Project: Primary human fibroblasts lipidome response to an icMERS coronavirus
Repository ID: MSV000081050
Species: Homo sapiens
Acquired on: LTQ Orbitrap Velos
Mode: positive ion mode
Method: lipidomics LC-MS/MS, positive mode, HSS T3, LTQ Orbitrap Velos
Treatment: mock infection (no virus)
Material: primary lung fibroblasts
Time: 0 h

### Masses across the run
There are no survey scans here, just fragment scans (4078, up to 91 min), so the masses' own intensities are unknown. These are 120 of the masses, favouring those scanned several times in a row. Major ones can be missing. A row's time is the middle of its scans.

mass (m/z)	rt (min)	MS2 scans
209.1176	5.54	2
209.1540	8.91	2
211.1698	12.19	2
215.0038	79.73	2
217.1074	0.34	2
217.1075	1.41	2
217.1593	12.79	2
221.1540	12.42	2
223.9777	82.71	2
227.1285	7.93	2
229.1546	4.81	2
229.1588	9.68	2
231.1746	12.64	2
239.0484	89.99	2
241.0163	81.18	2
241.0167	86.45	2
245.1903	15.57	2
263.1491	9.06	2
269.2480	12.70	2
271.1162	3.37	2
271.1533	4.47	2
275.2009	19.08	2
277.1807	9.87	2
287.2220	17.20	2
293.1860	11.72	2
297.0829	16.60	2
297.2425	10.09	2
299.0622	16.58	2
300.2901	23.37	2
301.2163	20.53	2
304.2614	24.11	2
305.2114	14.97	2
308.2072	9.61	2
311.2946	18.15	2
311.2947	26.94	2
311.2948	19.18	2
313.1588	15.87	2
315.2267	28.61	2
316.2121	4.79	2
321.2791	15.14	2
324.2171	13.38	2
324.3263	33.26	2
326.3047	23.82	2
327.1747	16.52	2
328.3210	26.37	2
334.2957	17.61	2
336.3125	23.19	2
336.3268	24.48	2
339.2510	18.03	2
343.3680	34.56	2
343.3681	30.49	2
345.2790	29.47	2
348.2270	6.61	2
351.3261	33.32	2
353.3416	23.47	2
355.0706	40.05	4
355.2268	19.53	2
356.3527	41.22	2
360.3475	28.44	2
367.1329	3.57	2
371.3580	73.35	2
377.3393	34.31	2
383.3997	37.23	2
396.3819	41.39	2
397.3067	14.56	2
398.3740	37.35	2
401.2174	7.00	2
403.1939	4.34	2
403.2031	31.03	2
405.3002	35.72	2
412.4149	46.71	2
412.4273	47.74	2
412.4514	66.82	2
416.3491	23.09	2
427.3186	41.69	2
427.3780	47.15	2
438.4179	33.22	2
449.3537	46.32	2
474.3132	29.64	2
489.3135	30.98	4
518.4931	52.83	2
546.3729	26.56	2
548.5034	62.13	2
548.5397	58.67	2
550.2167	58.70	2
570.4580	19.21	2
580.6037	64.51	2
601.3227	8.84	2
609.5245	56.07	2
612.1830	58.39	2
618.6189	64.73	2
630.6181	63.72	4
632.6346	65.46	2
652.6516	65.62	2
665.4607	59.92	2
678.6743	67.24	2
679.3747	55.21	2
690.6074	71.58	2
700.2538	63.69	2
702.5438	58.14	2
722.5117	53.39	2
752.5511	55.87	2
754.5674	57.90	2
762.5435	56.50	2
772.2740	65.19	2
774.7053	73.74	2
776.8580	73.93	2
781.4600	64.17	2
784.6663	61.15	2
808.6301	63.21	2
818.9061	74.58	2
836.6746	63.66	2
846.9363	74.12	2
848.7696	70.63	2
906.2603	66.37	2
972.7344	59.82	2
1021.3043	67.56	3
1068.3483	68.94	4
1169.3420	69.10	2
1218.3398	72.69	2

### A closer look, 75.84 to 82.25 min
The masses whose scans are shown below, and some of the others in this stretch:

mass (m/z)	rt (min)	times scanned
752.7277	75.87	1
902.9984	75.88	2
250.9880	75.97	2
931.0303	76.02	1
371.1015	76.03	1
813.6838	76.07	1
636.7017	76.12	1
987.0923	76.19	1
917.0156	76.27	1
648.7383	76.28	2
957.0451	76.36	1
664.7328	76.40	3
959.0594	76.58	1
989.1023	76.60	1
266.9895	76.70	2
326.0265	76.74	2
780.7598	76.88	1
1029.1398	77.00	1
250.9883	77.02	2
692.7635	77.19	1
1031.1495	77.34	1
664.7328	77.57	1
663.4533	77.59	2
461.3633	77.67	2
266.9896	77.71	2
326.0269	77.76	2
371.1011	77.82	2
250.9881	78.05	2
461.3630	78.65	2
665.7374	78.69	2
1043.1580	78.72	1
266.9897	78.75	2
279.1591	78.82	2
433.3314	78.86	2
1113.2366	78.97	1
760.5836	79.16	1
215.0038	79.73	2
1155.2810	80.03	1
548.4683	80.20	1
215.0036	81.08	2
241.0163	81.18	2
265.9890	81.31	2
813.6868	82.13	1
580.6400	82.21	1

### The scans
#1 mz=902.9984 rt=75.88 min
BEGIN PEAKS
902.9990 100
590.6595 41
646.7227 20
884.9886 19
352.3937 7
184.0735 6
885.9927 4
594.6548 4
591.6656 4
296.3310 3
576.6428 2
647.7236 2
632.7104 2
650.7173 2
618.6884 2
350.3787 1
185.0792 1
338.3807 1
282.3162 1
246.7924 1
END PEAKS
Precursor loses H2O to 884.9886. Assigned ions: 884.9886 C62H126N+, 646.7227 C45H92N+, 594.6548 C40H84NO+, 590.6595 C41H84N+, 352.3937 C24H50N+, 296.3310 C20H42N+. Best ion formula, uncertain: C62H128NO+. Confidence 0.57.
Structure candidates for C62H127NO [M+H]+, most likely first:
- CCCCCCCCCCCCCCCCCCCCCC[N+]([O-])(CCCCCCCCCCCCCCCCCC)CCCCCCCCCCCCCCCCCCCCCC (in silico) (17%)
- other (83%)

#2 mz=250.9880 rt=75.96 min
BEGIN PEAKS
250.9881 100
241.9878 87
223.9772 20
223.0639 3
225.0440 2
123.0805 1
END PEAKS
Likely inorganic or metal-containing ion. Confidence 0.80.

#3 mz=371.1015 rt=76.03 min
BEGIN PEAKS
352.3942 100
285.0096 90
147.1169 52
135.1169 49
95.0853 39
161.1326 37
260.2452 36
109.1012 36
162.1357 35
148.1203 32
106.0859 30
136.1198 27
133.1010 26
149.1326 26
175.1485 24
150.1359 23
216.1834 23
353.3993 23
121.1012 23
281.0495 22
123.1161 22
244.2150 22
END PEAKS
By mass alone: 161.1326 C12H17+, 147.1169 C11H15+, 135.1169 C10H15+, 109.1012 C8H13+, 95.0853 C7H11+. No confident formula. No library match.

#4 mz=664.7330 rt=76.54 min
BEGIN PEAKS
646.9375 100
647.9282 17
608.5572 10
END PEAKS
Likely inorganic or metal-containing ion. Confidence 0.80.

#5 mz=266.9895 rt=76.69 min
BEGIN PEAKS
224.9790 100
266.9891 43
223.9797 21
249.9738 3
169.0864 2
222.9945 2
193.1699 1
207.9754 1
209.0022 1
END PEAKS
Likely inorganic or metal-containing ion. Confidence 0.80.

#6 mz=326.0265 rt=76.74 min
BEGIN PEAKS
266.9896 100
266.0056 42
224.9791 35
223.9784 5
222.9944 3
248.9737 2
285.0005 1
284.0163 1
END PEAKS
Precursor loses C2H4O2 to 266.0056. Candidate ion formulas, none certain: C12H12N3O4S2+, score 0.80. If right, neutral C12H11N3O4S2, [M+H]+. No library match.

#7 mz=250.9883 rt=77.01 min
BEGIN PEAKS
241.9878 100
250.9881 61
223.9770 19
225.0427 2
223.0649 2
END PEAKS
Likely inorganic or metal-containing ion. Confidence 0.80.

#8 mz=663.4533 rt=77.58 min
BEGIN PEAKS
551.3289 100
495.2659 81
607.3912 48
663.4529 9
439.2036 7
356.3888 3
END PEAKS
Precursor loses C4H8 to 607.3912. Peaks explained: 607.3912 C38H56O4P+, 551.3289 C34H48O4P+, 495.2659 C30H40O4P+. [M+H]+ of C42H63O4P, probably Tris(2,4-di-tert-butylphenyl)phosphate, CC(C)(C)c1ccc(OP(=O)(Oc2ccc(C(C)(C)C)cc2C(C)(C)C)Oc2ccc(C(C)(C)C)cc2C(C)(C)C)c(C(C)(C)C)c1. Confidence 0.80. Class: Organic phosphoric acids and derivatives.
Structure candidates for C42H63O4P [M+H]+, most likely first:
- Tris(2,4-di-tert-butylphenyl)phosphate, CC(C)(C)c1ccc(OP(=O)(Oc2ccc(C(C)(C)C)cc2C(C)(C)C)Oc2ccc(C(C)(C)C)cc2C(C)(C)C)c(C(C)(C)C)c1 (80%)
- tris(3,5-ditert-butylphenyl) phosphate, CC(C)(C)c1cc(OP(=O)(Oc2cc(C(C)(C)C)cc(C(C)(C)C)c2)Oc2cc(C(C)(C)C)cc(C(C)(C)C)c2)cc(C(C)(C)C)c1 (4%)
- other (16%)

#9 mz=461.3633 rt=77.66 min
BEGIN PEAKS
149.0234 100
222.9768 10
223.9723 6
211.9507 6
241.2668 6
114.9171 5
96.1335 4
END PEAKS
Likely formula C29H48O4 ([M+H]+, ion C29H49O4+). Confidence 0.85. Class: Benzene and substituted derivatives.
Structure candidates for C29H48O4 [M+H]+, most likely first:
- 1-O-decyl 2-O-undecyl benzene-1,2-dicarboxylate, CCCCCCCCCCCOC(=O)c1ccccc1C(=O)OCCCCCCCCCC (15%)
- 2-henicosoxycarbonylbenzoic acid, CCCCCCCCCCCCCCCCCCCCCOC(=O)c1ccccc1C(=O)O (5%)
- 1-O-octyl 2-O-tridecyl benzene-1,2-dicarboxylate, CCCCCCCCCCCCCOC(=O)c1ccccc1C(=O)OCCCCCCCC (4%)
- other (76%)

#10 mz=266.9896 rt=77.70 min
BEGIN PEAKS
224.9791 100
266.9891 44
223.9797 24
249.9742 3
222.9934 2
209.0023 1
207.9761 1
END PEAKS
Likely inorganic or metal-containing ion. Confidence 0.80.

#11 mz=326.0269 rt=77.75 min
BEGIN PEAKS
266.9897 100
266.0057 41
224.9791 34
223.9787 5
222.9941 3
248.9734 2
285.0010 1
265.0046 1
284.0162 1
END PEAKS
Precursor loses C2H4O2 to 266.0057. Candidate ion formulas, none certain: C12H12N3O4S2+, score 0.79. If right, neutral C12H11N3O4S2, [M+H]+. Assuming C12H12N3O4S2+: fragments: 266.9897 C10H7N2O3S2+, 266.0057 C10H8N3O2S2+. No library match.

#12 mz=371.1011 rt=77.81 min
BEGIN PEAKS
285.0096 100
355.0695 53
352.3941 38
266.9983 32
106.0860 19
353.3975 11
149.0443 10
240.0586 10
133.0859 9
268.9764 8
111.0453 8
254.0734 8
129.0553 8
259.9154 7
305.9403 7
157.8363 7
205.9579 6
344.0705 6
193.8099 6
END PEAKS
By mass alone: 129.0553 C6H9O3+, 106.0860 C4H12NO2+. No confident formula. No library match.

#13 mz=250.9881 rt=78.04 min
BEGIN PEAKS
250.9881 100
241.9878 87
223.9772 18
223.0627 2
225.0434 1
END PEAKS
Likely inorganic or metal-containing ion. Confidence 0.80.

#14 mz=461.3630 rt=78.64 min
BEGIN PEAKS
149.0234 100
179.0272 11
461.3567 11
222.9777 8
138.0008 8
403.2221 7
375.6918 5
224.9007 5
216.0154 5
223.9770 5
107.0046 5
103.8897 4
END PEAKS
Best ion formula, uncertain: C29H49O4+. This scan alone may not settle the call. Confidence 0.72.
Structure candidates for C29H48O4 [M+H]+, most likely first:
- 1-O-decyl 2-O-undecyl benzene-1,2-dicarboxylate, CCCCCCCCCCCOC(=O)c1ccccc1C(=O)OCCCCCCCCCC (13%)
- 1-O-decyl 2-O-(9-methyldecyl) benzene-1,2-dicarboxylate, CCCCCCCCCCOC(=O)c1ccccc1C(=O)OCCCCCCCCC(C)C (4%)
- CCCCCCCCCCCCCCOC(=O)c1ccccc1C(=O)OC(C)CCC(C)C (3%)
- 2-O-(8-methylnonyl) 1-O-undecyl benzene-1,2-dicarboxylate, CCCCCCCCCCCOC(=O)c1ccccc1C(=O)OCCCCCCCC(C)C (3%)
- other (77%)

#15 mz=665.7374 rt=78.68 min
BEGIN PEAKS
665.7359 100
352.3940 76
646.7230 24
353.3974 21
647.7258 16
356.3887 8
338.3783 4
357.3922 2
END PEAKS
Likely inorganic or metal-containing ion. This scan alone may not settle the call. Confidence 0.78.

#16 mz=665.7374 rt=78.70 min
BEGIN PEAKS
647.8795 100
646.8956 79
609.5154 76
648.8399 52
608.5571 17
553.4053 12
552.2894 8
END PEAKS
Likely inorganic or metal-containing ion. Confidence 0.80.

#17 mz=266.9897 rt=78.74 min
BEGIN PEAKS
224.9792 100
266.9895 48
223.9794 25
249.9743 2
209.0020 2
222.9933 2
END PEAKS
Likely inorganic or metal-containing ion. Confidence 0.80.

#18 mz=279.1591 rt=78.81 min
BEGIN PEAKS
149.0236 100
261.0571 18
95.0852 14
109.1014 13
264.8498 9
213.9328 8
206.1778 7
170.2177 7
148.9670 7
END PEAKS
Likely formula C16H22O4 ([M+H]+, ion C16H23O4+). Confidence 0.87. Class: Benzene and substituted derivatives. This scan alone may not settle the call.
Structure candidates for C16H22O4 [M+H]+, most likely first:
- Octyl hydrogen phthalate, CCCCCCCCOC(=O)c1ccccc1C(=O)O (21%)
- Diisobutyl phthalate, CC(C)COC(=O)c1ccccc1C(=O)OCC(C)C (6%)
- Dibutyl phthalate, CCCCOC(=O)c1ccccc1C(=O)OCCCC (4%)
- 2-Methyl butyl propyl phthalate, CCCOC(=O)c1ccccc1C(=O)OCC(C)CC (3%)
- other (66%)

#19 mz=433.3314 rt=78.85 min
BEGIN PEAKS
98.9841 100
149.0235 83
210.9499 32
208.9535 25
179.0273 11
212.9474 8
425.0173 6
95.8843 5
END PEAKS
Best ion formula, uncertain: C27H45O4+. Much of the strong signal is not assigned to this ion.

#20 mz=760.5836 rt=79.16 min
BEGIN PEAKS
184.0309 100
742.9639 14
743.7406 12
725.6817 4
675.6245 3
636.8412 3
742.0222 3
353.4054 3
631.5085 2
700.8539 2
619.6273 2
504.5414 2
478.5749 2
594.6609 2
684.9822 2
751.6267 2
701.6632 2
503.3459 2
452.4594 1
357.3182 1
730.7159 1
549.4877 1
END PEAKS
Composition C42H83NO8P+; not identified further. Confidence 0.92. Class: Glycerophospholipids.

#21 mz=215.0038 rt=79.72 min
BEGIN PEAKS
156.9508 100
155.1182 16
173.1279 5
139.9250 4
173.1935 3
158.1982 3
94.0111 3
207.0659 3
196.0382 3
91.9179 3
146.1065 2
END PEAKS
Likely inorganic or metal-containing ion. Confidence 0.80.

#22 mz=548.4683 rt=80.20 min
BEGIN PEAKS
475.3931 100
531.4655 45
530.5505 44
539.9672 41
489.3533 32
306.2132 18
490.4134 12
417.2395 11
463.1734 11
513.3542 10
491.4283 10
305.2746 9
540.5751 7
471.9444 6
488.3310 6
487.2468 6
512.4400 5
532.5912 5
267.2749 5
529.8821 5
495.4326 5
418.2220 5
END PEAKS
Best ion formula, uncertain: C34H62NO4+. Much of the strong signal is not assigned to this ion.

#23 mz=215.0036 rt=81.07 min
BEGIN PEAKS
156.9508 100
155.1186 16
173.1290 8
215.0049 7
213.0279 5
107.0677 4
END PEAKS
Likely inorganic or metal-containing ion. Confidence 0.80.

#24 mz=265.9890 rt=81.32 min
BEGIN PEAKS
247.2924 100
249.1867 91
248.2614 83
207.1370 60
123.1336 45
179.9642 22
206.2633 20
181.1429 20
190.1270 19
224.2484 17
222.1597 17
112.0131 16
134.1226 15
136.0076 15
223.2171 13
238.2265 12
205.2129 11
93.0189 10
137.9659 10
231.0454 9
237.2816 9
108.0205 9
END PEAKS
Likely inorganic or metal-containing ion. This scan alone may not settle the call. Confidence 0.78.

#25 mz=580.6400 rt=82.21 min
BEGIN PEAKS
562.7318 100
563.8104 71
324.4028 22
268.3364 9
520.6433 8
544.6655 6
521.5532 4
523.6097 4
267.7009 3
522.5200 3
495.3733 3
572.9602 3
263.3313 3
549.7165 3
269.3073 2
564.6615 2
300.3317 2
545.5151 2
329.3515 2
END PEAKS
Likely inorganic or metal-containing ion. Confidence 0.65.

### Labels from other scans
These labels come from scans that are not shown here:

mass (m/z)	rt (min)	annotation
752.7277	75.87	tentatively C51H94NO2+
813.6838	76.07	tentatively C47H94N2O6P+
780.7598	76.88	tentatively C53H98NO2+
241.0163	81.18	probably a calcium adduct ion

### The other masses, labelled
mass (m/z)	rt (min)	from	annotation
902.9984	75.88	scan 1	tentatively C62H128NO+
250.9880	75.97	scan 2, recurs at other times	probably an inorganic or metal-containing ion (perhaps background, or a peak's tail)
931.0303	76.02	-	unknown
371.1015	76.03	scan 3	unknown
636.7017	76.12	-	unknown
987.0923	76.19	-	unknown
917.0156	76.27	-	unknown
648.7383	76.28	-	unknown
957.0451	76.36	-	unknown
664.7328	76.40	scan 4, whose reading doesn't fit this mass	unknown
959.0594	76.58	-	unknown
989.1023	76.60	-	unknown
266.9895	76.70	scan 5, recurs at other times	probably an inorganic or metal-containing ion (perhaps background, or a peak's tail)
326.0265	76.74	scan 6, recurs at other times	unknown (perhaps background, or a peak's tail)
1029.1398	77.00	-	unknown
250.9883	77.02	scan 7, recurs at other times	probably an inorganic or metal-containing ion (perhaps background, or a peak's tail)
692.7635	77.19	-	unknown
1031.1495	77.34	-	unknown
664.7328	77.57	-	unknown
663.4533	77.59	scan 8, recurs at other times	likely Tris(2,4-di-tert-butylphenyl)phosphate, C42H63O4P [M+H]+, usually a lab contaminant (perhaps background, or a peak's tail)
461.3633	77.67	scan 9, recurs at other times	probably C29H48O4 [M+H]+ (perhaps background, or a peak's tail)
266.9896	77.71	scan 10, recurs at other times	probably an inorganic or metal-containing ion (perhaps background, or a peak's tail)
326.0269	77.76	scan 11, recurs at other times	unknown (perhaps background, or a peak's tail)
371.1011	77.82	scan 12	unknown
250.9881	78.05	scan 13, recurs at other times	probably an inorganic or metal-containing ion (perhaps background, or a peak's tail)
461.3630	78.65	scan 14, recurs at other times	tentatively C29H49O4+ (perhaps background, or a peak's tail)
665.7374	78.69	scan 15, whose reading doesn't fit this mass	unknown
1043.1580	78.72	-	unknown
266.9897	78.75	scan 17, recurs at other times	probably an inorganic or metal-containing ion (perhaps background, or a peak's tail)
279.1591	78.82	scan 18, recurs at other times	probably C16H22O4 [M+H]+ (perhaps background, or a peak's tail)
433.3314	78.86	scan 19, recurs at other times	tentatively C27H45O4+ (the spectrum may be mixed) (perhaps background, or a peak's tail)
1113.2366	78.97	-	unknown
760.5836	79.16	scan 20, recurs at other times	C42H83NO8P+ (perhaps background, or a peak's tail)
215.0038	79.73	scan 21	probably an inorganic or metal-containing ion
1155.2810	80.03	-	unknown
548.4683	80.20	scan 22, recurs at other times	tentatively C34H62NO4+ (the spectrum may be mixed) (perhaps background, or a peak's tail)
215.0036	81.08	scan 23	probably an inorganic or metal-containing ion
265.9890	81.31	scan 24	probably an inorganic or metal-containing ion
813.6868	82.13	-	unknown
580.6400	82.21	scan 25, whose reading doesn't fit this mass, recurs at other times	unknown (perhaps background, or a peak's tail)